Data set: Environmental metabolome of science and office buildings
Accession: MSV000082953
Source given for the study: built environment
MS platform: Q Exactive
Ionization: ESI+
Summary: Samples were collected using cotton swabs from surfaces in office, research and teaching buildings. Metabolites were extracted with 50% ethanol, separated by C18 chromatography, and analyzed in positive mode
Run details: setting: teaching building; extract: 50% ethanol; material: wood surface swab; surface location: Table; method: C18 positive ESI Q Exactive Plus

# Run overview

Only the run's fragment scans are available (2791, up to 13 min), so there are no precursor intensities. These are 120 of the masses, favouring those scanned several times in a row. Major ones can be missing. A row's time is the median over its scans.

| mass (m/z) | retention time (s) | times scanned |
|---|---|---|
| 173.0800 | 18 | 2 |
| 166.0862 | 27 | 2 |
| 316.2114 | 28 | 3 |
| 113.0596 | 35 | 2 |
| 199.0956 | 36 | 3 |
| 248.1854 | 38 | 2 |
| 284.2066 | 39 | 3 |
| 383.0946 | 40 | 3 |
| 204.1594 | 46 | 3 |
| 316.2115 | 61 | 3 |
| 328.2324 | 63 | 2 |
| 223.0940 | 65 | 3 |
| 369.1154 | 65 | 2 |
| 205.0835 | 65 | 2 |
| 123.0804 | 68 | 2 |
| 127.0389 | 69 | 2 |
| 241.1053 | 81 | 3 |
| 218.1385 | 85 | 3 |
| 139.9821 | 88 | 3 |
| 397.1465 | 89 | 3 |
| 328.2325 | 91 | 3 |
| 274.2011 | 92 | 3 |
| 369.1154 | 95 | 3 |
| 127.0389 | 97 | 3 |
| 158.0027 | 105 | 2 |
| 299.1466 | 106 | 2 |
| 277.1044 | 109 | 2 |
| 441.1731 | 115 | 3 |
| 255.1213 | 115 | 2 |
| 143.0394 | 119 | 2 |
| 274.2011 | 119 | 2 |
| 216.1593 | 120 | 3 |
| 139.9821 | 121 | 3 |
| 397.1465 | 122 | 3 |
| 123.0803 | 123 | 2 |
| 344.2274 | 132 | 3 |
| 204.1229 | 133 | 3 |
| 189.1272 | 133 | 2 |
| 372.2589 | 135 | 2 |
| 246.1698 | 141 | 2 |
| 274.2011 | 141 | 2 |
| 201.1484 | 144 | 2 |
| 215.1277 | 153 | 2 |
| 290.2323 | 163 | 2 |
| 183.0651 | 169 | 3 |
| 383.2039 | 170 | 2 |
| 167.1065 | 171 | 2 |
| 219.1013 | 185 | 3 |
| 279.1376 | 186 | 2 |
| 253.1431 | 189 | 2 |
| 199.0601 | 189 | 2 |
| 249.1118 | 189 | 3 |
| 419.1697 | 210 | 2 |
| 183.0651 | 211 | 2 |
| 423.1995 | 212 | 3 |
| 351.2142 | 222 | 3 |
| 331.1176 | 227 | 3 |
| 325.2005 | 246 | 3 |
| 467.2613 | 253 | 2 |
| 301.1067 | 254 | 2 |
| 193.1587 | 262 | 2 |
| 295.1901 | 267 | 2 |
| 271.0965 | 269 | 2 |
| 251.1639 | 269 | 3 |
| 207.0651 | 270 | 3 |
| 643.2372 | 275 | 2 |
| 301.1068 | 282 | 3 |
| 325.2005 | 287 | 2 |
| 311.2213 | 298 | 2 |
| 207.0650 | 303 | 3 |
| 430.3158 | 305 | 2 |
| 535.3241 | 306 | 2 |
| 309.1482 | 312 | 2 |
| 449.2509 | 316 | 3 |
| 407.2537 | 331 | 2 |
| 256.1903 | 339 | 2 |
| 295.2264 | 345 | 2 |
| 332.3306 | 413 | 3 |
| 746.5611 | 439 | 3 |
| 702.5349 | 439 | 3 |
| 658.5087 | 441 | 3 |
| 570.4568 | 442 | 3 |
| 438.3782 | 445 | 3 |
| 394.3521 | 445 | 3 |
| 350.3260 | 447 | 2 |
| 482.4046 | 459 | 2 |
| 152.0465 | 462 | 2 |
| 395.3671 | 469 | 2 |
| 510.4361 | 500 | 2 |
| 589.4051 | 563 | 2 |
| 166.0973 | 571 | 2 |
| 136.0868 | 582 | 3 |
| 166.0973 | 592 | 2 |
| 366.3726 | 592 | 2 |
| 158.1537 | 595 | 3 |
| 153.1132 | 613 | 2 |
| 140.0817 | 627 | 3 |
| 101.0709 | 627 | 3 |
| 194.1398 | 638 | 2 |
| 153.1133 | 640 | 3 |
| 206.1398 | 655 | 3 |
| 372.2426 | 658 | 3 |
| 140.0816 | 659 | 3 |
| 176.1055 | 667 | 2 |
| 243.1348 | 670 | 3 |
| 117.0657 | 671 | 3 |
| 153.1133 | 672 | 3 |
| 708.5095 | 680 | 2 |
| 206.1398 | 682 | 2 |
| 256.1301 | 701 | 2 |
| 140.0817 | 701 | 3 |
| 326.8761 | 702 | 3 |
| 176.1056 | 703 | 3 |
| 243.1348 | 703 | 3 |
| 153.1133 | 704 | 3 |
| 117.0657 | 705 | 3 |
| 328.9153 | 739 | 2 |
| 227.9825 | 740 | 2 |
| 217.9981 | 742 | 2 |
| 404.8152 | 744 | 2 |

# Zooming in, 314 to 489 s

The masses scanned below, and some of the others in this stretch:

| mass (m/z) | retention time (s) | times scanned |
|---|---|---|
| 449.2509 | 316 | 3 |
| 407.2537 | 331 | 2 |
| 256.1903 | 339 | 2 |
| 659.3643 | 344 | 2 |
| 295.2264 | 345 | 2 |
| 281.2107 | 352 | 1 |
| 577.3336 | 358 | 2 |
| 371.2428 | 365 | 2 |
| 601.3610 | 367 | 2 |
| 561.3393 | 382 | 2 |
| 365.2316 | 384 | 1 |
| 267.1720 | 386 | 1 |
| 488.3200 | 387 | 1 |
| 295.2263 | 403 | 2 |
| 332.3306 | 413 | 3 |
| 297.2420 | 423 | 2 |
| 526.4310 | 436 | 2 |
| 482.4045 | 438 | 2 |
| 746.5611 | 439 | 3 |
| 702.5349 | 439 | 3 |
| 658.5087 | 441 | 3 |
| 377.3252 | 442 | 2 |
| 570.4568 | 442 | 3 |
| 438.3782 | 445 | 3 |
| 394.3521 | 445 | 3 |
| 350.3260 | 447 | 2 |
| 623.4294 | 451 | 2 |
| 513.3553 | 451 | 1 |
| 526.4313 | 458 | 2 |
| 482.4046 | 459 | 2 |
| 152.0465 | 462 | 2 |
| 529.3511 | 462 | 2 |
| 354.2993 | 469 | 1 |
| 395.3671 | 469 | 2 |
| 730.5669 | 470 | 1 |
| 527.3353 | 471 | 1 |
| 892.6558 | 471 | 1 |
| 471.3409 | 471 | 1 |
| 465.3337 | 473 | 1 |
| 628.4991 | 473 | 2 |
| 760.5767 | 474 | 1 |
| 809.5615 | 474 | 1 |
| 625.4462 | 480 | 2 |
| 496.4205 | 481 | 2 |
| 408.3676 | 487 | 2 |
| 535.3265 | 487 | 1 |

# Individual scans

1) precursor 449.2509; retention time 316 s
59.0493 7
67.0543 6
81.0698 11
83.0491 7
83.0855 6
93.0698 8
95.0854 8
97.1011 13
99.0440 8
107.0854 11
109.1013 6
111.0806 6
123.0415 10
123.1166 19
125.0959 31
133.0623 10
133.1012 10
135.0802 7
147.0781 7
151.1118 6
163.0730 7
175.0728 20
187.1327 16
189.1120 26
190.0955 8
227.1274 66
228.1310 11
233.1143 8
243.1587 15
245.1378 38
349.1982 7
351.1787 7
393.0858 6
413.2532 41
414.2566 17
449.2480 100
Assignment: Tentative composition C23H38NaO7+. A better scan would help confirm this. Estimated probability 0.77.
Peaks: 59.0493: C3H7O+; 67.0543: C5H7+; 81.0698: C6H9+; 83.0491: C5H7O+; 83.0855: C6H11+; 93.0698: C7H9+; 95.0854: C7H11+; 97.1011: C7H13+; 99.0440: C5H7O2+; 107.0854: C8H11+; 109.1013: C8H13+; 111.0806: C7H11O+; 123.0415: C5H8NaO2+; 123.1166: C9H15+; 133.0623: C7H10NaO+; 133.1012: C10H13+; 135.0802: C9H11O+; 147.0781: C8H12NaO+; 151.1118: C10H15O+; 163.0730: C8H12NaO2+; 175.0728: C9H12NaO2+; 187.1327: C10H19O3+; 189.1120: C9H17O4+; 227.1274: C12H19O4+; 233.1143: C12H18NaO3+; 243.1587: C13H23O4+; 245.1378: C12H21O5+; 349.1982: C18H30NaO5+; 351.1787: C19H27O6+; 413.2532: C22H37O7+; 449.2480: precursor

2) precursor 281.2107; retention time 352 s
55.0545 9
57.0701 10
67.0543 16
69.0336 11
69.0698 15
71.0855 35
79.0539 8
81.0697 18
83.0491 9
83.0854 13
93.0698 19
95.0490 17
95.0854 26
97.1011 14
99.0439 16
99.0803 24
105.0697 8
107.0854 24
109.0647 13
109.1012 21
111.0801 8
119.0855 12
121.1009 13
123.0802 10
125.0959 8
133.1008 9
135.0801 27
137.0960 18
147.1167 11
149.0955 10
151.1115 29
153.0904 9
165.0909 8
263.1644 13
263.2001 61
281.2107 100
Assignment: C17H29O3+; most likely C17H28O3 as [M+H]+. No structure assigned. Estimated probability 0.88.
Possible structures for C17H28O3 [M+H]+ (probability): 5-Pentyl-2-furanoctanoic acid, CCCCCc1ccc(CCCCCCCC(=O)O)o1, p=0.34; something else, p=0.66
Peaks: 55.0545: C4H7+; 57.0701: C4H9+; 67.0543: C5H7+; 69.0336: C4H5O+; 69.0698: C5H9+; 71.0855: C5H11+; 79.0539: C6H7+; 81.0697: C6H9+; 83.0491: C5H7O+; 83.0854: C6H11+; 93.0698: C7H9+; 95.0490: C6H7O+; 95.0854: C7H11+; 97.1011: C7H13+; 99.0439: C5H7O2+; 99.0803: C6H11O+; 105.0697: C8H9+; 107.0854: C8H11+; 109.0647: C7H9O+; 109.1012: C8H13+; 111.0801: C7H11O+; 119.0855: C9H11+; 121.1009: C9H13+; 123.0802: C8H11O+; 133.1008: C10H13+; 135.0801: C9H11O+; 137.0960: C9H13O+; 147.1167: C11H15+; 149.0955: C10H13O+; 151.1115: C10H15O+; 153.0904: C9H13O2+; 165.0909: C10H13O2+; 263.2001: C17H27O2+; 281.2107: precursor

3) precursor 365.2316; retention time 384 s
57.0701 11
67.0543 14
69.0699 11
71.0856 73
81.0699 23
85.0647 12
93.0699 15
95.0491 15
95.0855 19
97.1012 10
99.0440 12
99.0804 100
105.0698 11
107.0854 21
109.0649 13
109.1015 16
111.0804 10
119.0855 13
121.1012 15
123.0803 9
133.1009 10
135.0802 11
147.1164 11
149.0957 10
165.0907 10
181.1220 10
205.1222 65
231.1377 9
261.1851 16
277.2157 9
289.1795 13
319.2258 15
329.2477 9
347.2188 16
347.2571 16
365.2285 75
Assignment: Tentative composition C21H33O5+. This spectrum alone may not be enough to confirm it. Estimated probability 0.59.
Peaks: 57.0701: C4H9+; 67.0543: C5H7+; 69.0699: C5H9+; 71.0856: C5H11+; 81.0699: C6H9+; 85.0647: C5H9O+; 93.0699: C7H9+; 95.0491: C6H7O+; 95.0855: C7H11+; 97.1012: C7H13+; 99.0440: C5H7O2+; 99.0804: C6H11O+; 105.0698: C8H9+; 107.0854: C8H11+; 109.0649: C7H9O+; 109.1015: C8H13+; 111.0804: C7H11O+; 119.0855: C9H11+; 121.1012: C9H13+; 123.0803: C8H11O+; 133.1009: C10H13+; 135.0802: C9H11O+; 147.1164: C11H15+; 149.0957: C10H13O+; 165.0907: C10H13O2+; 181.1220: C11H17O2+; 205.1222: C13H17O2+; 231.1377: C15H19O2+; 261.1851: C17H25O2+; 277.2157: C18H29O2+; 289.1795: C18H25O3+; 319.2258: C20H31O3+; 365.2285: precursor

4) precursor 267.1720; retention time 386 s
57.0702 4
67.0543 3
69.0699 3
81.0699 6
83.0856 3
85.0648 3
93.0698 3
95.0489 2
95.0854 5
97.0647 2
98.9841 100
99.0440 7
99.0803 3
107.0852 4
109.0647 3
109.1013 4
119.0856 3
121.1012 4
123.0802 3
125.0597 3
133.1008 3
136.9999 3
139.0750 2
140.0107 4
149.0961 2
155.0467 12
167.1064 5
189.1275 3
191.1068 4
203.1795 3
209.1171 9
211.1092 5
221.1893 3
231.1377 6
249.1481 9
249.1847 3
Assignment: C12H28O4P+; most likely C12H27O4P as [M+H]+. No structure assigned. Estimated probability 0.99.
Peaks: 81.0699: C6H9+; 95.0854: C7H11+; 98.9841: H4O4P+; 155.0467: C4H12O4P+; 211.1092: C8H20O4P+

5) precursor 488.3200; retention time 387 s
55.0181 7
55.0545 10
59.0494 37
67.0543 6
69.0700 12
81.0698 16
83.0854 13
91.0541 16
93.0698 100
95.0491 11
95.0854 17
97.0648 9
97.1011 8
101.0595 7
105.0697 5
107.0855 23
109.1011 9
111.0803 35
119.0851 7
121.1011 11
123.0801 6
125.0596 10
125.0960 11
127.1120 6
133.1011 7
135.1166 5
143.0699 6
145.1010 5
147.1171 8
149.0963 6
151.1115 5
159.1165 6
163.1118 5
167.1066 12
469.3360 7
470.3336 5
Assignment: Best formula C25H42O8 as [M+NH4]+; not identified further.
Peaks: 55.0181: C3H3O+; 55.0545: C4H7+; 59.0494: C3H7O+; 67.0543: C5H7+; 69.0700: C5H9+; 81.0698: C6H9+; 83.0854: C6H11+; 91.0541: C7H7+; 93.0698: C7H9+; 95.0491: C6H7O+; 95.0854: C7H11+; 97.0648: C6H9O+; 97.1011: C7H13+; 101.0595: C5H9O2+; 105.0697: C8H9+; 107.0855: C8H11+; 109.1011: C8H13+; 111.0803: C7H11O+; 119.0851: C9H11+; 121.1011: C9H13+; 123.0801: C8H11O+; 125.0596: C7H9O2+; 127.1120: C8H15O+; 133.1011: C10H13+; 135.1166: C10H15+; 143.0699: C7H11O3+; 145.1010: C11H13+; 147.1171: C11H15+; 149.0963: C10H13O+; 151.1115: C10H15O+; 159.1165: C12H15+; 163.1118: C11H15O+; 167.1066: C10H15O2+

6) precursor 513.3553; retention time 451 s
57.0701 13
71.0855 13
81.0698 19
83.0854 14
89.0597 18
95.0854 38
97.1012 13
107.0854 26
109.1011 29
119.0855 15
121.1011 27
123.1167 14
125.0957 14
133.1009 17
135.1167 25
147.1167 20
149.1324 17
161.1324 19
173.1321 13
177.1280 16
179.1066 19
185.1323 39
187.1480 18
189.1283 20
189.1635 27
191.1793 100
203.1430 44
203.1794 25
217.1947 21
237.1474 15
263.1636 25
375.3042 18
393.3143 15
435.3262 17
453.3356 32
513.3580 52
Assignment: Ion C32H49O5+; neutral C32H48O5, RDBE 9; structure open.
Peaks: 57.0701: C4H9+; 71.0855: C5H11+; 81.0698: C6H9+; 83.0854: C6H11+; 95.0854: C7H11+; 97.1012: C7H13+; 107.0854: C8H11+; 109.1011: C8H13+; 119.0855: C9H11+; 121.1011: C9H13+; 123.1167: C9H15+; 133.1009: C10H13+; 135.1167: C10H15+; 147.1167: C11H15+; 149.1324: C11H17+; 161.1324: C12H17+; 173.1321: C13H17+; 177.1280: C12H17O+; 179.1066: C11H15O2+; 185.1323: C14H17+; 187.1480: C14H19+; 189.1635: C14H21+; 191.1793: C14H23+; 203.1430: C14H19O+; 203.1794: C15H23+; 217.1947: C16H25+; 237.1474: C14H21O3+; 263.1636: C16H23O3+; 375.3042: C28H39+; 393.3143: C28H41O+; 435.3262: C30H43O2+; 453.3356: C30H45O3+; 513.3580: precursor

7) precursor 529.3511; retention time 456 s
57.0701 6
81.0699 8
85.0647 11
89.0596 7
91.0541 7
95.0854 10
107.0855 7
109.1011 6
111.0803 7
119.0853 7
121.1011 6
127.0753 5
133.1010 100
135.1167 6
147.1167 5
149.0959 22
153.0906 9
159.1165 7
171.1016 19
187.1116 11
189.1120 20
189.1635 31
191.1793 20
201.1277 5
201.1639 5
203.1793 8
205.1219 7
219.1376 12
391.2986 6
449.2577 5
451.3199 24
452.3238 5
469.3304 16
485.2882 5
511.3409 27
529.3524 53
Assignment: Level 4: C32H49O6+.
Peaks: 57.0701: C4H9+; 81.0699: C6H9+; 85.0647: C5H9O+; 91.0541: C7H7+; 95.0854: C7H11+; 107.0855: C8H11+; 109.1011: C8H13+; 111.0803: C7H11O+; 119.0853: C9H11+; 121.1011: C9H13+; 127.0753: C7H11O2+; 133.1010: C10H13+; 135.1167: C10H15+; 147.1167: C11H15+; 149.0959: C10H13O+; 153.0906: C9H13O2+; 159.1165: C12H15+; 171.1016: C9H15O3+; 187.1116: C13H15O+; 189.1120: C9H17O4+; 189.1635: C14H21+; 191.1793: C14H23+; 201.1277: C14H17O+; 201.1639: C15H21+; 203.1793: C15H23+; 205.1219: C13H17O2+; 219.1376: C14H19O2+; 391.2986: C28H39O+; 451.3199: C30H43O3+; 469.3304: C30H45O4+; 485.2882: C29H41O6+; 511.3409: C32H47O5+; 529.3524: precursor

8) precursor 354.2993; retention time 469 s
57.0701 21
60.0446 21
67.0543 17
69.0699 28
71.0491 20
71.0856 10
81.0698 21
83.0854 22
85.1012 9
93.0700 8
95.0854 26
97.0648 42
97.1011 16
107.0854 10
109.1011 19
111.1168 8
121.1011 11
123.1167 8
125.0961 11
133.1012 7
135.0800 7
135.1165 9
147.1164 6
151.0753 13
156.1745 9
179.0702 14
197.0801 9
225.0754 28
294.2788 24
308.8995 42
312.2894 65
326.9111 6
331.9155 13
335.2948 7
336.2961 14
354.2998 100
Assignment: C21H40NO3+; most likely C21H39NO3 as [M+H]+. No structure assigned. Estimated probability 0.71.
Peaks: 57.0701: C4H9+; 60.0446: C2H6NO+; 67.0543: C5H7+; 69.0699: C5H9+; 71.0491: C4H7O+; 71.0856: C5H11+; 81.0698: C6H9+; 83.0854: C6H11+; 85.1012: C6H13+; 93.0700: C7H9+; 95.0854: C7H11+; 97.0648: C6H9O+; 97.1011: C7H13+; 107.0854: C8H11+; 109.1011: C8H13+; 111.1168: C8H15+; 121.1011: C9H13+; 123.1167: C9H15+; 133.1012: C10H13+; 135.0800: C9H11O+; 135.1165: C10H15+; 147.1164: C11H15+; 151.0753: C9H11O2+; 156.1745: C10H22N+; 294.2788: C19H36NO+; 312.2894: C19H38NO2+; 354.2998: precursor

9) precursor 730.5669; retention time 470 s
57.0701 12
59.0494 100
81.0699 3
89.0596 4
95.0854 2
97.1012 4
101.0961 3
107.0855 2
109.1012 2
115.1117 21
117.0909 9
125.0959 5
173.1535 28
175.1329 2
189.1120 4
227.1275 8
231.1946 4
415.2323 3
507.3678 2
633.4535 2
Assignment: C37H80NO12+; most likely C37H76O12 as [M+NH4]+. No structure assigned. Estimated probability 0.79. Class: Organooxygen compounds.
Possible structures for C37H76O12 [M+NH4]+ (probability): CCCCOCC(C)OCC(C)OCC(C)OCC(C)OCC(C)OCC(C)OCC(C)OCC(C)OCC(C)OCC(C)OCC(C)O, p=0.20; CCCCOC(C)COC(C)COC(C)COC(C)COC(C)COC(C)COC(C)COC(C)COC(C)COC(C)COC(C)CO, p=0.11; something else, p=0.69
Peaks: 57.0701: C4H9+; 59.0494: C3H7O+; 89.0596: C4H9O2+; 97.1012: C7H13+; 115.1117: C7H15O+; 117.0909: C6H13O2+; 173.1535: C10H21O2+; 227.1275: C12H19O4+

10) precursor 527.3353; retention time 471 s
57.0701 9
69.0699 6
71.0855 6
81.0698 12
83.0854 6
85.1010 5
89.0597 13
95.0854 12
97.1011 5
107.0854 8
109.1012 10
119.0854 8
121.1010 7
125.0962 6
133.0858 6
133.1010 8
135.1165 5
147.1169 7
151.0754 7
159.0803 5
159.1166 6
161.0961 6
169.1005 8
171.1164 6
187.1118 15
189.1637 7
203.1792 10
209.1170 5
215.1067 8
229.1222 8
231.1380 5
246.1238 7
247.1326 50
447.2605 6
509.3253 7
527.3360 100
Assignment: Tentative composition C32H47O6+. Estimated probability 0.63.
Peaks: 57.0701: C4H9+; 69.0699: C5H9+; 71.0855: C5H11+; 81.0698: C6H9+; 83.0854: C6H11+; 85.1010: C6H13+; 95.0854: C7H11+; 97.1011: C7H13+; 107.0854: C8H11+; 109.1012: C8H13+; 119.0854: C9H11+; 121.1010: C9H13+; 133.1010: C10H13+; 135.1165: C10H15+; 147.1169: C11H15+; 151.0754: C9H11O2+; 159.0803: C11H11O+; 159.1166: C12H15+; 161.0961: C11H13O+; 169.1005: C13H13+; 171.1164: C13H15+; 187.1118: C13H15O+; 189.1637: C14H21+; 203.1792: C15H23+; 209.1170: C12H17O3+; 215.1067: C14H15O2+; 229.1222: C15H17O2+; 231.1380: C15H19O2+; 247.1326: C15H19O3+; 509.3253: C32H45O5+; 527.3360: precursor

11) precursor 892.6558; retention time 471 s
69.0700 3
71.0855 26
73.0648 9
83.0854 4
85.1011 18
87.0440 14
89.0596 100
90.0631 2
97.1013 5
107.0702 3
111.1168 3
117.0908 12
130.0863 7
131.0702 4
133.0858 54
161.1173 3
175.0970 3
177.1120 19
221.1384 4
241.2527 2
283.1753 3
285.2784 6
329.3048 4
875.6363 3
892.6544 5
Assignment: Tentatively CCCCCCCCCCCCCCOCCOCCOCCOCCOCCOCCOCCOCCOCCOCCOCCOCCOCCOCCOCCO or a related isomer (C44H90O16, [M+NH4]+). Estimated probability 0.52.
Possible structures for C44H90O16 [M+NH4]+ (probability): CCCCCCCCCCCCCCOCCOCCOCCOCCOCCOCCOCCOCCOCCOCCOCCOCCOCCOCCOCCO, p=0.33; something else, p=0.67
Peaks: 71.0855: C5H11+; 73.0648: C4H9O+; 85.1011: C6H13+; 87.0440: C4H7O2+; 89.0596: C4H9O2+; 97.1013: C7H13+; 117.0908: C6H13O2+; 133.0858: C6H13O3+; 177.1120: C8H17O4+; 285.2784: C18H37O2+; 329.3048: C20H41O3+; 892.6544: precursor

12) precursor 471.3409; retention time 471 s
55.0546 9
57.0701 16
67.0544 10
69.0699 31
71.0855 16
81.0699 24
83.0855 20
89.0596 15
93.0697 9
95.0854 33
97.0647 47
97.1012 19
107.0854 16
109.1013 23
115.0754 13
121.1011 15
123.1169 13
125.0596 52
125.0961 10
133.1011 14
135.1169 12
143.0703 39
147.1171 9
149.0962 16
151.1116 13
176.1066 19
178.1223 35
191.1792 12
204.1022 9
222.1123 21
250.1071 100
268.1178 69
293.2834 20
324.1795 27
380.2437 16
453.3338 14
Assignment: Low-mass fragments fit 151.1116 C10H15O+, 149.0962 C10H13O+, 147.1171 C11H15+, 143.0703 C7H11O3+, 135.1169 C10H15+, 133.1011 C10H13+, 125.0596 C7H9O2+, 123.1169 C9H15+, 121.1011 C9H13+, 115.0754 C6H11O2+, 109.1013 C8H13+, 107.0854 C8H11+, 97.1012 C7H13+, 97.0647 C6H9O+, 95.0854 C7H11+, 93.0697 C7H9+, 89.0596 C4H9O2+, 83.0855 C6H11+, 81.0699 C6H9+, 71.0855 C5H11+, 69.0699 C5H9+, 67.0544 C5H7+, 57.0701 C4H9+, 55.0546 C4H7+. Possible markers: 89.0596 (polyethylene glycol unit). Tentative formulas, best first: C25H47N2O6+ 0.48. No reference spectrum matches.

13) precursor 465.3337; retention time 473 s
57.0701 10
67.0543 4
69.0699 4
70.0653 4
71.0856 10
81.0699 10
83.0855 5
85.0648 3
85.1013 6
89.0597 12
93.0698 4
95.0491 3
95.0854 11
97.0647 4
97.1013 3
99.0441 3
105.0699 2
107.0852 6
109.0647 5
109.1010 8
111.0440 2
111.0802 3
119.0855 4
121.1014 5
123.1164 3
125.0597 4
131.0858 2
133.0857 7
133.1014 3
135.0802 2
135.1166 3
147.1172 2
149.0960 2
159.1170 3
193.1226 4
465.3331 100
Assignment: Low-mass fragments fit 159.1170 C12H15+, 149.0960 C10H13O+, 147.1172 C11H15+, 135.1166 C10H15+, 135.0802 C9H11O+, 133.1014 C10H13+, 133.0857 C6H13O3+, 131.0858 C10H11+, 125.0597 C7H9O2+, 123.1164 C9H15+, 121.1014 C9H13+, 119.0855 C9H11+, 111.0802 C7H11O+, 111.0440 C6H7O2+, 109.1010 C8H13+, 109.0647 C7H9O+, 107.0852 C8H11+, 105.0699 C8H9+, 99.0441 C5H7O2+, 97.1013 C7H13+, 97.0647 C6H9O+, 95.0854 C7H11+, 95.0491 C6H7O+, 93.0698 C7H9+, 89.0597 C4H9O2+, 85.1013 C6H13+, 85.0648 C5H9O+, 83.0855 C6H11+, 81.0699 C6H9+, 71.0856 C5H11+, 70.0653 C4H8N+, 69.0699 C5H9+, 67.0543 C5H7+, 57.0701 C4H9+. Possible markers: 133.0857 (polyethylene glycol unit), 89.0597 (polyethylene glycol unit), 70.0653 (proline immonium). No formula scored well. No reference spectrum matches.

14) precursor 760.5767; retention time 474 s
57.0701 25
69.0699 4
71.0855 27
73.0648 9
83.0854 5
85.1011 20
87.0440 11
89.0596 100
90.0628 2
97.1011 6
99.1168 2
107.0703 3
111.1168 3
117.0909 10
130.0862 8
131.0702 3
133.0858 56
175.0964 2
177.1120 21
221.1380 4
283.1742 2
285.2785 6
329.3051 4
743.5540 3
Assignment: Tentatively CCCCCCCCCCCCCCOCCOCCOCCOCCOCCOCCOCCOCCOCCOCCOCCOCCO or a related isomer (C38H78O13, [M+NH4]+). Estimated probability 0.52. Class: Organooxygen compounds.
Peaks: 57.0701: C4H9+; 71.0855: C5H11+; 73.0648: C4H9O+; 83.0854: C6H11+; 85.1011: C6H13+; 87.0440: C4H7O2+; 89.0596: C4H9O2+; 97.1011: C7H13+; 117.0909: C6H13O2+; 133.0858: C6H13O3+; 177.1120: C8H17O4+; 221.1380: C10H21O5+; 285.2785: C18H37O2+

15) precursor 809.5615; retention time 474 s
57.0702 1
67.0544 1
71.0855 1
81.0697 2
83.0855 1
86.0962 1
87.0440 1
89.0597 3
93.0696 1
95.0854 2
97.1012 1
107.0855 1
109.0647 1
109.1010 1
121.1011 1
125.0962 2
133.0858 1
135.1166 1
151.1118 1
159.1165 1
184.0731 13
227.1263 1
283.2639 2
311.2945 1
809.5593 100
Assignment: Low-mass fragments fit 159.1165 C12H15+, 151.1118 C10H15O+, 135.1166 C10H15+, 133.0858 C6H13O3+, 121.1011 C9H13+, 109.1010 C8H13+, 109.0647 C7H9O+, 107.0855 C8H11+, 97.1012 C7H13+, 95.0854 C7H11+, 93.0696 C7H9+, 89.0597 C4H9O2+, 87.0440 C4H7O2+, 86.0962 C5H12N+, 83.0855 C6H11+, 81.0697 C6H9+, 71.0855 C5H11+, 67.0544 C5H7+, 57.0702 C4H9+. Possible markers: 89.0597 (polyethylene glycol unit). No formula scored well. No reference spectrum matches.

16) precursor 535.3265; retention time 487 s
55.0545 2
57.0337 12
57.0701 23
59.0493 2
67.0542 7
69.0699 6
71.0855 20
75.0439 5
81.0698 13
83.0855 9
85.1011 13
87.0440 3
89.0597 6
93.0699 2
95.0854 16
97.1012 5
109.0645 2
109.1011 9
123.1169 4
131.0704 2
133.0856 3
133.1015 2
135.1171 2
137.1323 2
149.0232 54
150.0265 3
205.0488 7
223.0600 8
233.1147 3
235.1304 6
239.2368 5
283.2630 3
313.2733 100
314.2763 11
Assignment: Tentative formulas, best first: C30H47O8+ 0.84. Assuming C30H47O8+: fragments: 313.2733 C19H37O3+, 239.2368 C16H31O+, 223.0600 C11H11O5+, 205.0488 C11H9O4+, 149.0232 C8H5O3+, 123.1169 C9H15+, 109.1011 C8H13+, 97.1012 C7H13+, 95.0854 C7H11+, 85.1011 C6H13+, 83.0855 C6H11+, 81.0698 C6H9+, 75.0439 C3H7O2+, 71.0855 C5H11+, 69.0699 C5H9+, 67.0542 C5H7+, 57.0701 C4H9+, 57.0337 C3H5O+. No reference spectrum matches.

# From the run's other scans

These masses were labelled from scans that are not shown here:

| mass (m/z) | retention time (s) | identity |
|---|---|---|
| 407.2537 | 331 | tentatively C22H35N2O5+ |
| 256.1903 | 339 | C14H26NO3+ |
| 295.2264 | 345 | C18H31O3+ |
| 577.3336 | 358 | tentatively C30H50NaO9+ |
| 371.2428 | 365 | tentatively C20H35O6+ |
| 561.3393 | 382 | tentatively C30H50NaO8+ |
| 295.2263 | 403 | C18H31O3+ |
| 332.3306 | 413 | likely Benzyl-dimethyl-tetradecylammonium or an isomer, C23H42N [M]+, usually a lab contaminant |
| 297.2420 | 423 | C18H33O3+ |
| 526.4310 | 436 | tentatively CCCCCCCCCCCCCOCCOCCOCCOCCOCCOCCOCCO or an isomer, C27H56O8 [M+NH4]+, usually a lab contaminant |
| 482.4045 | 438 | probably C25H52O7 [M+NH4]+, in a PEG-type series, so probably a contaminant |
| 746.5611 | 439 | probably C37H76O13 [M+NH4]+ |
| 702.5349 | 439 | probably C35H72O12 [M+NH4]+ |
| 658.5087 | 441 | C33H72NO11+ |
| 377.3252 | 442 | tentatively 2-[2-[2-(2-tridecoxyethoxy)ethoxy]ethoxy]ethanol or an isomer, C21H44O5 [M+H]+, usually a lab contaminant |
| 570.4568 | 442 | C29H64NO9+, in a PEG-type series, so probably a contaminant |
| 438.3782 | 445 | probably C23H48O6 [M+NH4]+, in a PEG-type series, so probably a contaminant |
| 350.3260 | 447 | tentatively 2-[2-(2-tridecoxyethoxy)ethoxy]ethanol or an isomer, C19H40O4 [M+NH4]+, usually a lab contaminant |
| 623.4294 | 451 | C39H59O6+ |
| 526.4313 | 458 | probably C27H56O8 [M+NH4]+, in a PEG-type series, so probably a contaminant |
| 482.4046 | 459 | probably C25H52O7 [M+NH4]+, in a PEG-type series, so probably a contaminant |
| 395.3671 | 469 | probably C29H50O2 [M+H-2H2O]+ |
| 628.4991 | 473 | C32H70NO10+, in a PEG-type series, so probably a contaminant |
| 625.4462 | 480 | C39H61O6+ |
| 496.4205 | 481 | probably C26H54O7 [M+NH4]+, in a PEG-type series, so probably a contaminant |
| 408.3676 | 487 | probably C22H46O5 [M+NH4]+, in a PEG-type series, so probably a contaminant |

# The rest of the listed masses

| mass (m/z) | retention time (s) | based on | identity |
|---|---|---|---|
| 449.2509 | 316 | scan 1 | tentatively C23H38NaO7+ |
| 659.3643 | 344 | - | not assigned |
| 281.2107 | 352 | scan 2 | probably C17H28O3 [M+H]+ |
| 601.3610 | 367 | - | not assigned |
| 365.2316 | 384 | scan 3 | tentatively C21H33O5+ |
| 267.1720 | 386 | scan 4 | probably C12H27O4P [M+H]+ |
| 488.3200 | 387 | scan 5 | probably C25H42O8 [M+NH4]+ |
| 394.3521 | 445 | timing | probably [M+NH4]+ of the molecule that gives 377.3252 (C21H44O5), usually a lab contaminant |
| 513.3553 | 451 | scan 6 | C32H49O5+ |
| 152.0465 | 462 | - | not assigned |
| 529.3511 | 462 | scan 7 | C32H49O6+ |
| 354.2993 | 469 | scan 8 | probably C21H39NO3 [M+H]+ |
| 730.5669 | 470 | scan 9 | probably C37H76O12 [M+NH4]+, in a PEG-type series, so probably a contaminant |
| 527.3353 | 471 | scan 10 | tentatively C32H47O6+ |
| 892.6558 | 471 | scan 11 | tentatively CCCCCCCCCCCCCCOCCOCCOCCOCCOCCOCCOCCOCCOCCOCCOCCOCCOCCOCCOCCO or an isomer, C44H90O16 [M+NH4]+, usually a lab contaminant |
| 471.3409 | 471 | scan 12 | not assigned |
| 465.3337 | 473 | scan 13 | not assigned |
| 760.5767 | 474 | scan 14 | tentatively CCCCCCCCCCCCCCOCCOCCOCCOCCOCCOCCOCCOCCOCCOCCOCCOCCO or an isomer, C38H78O13 [M+NH4]+, usually a lab contaminant |
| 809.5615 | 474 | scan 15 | not assigned |
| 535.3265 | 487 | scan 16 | not assigned |

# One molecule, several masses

- At 442 s, 2 masses probably come from one molecule, tentatively 2-[2-[2-(2-tridecoxyethoxy)ethoxy]ethoxy]ethanol or an isomer (C21H44O5), usually a lab contaminant: 377.3252 [M+H]+ and 394.3521 [M+NH4]+.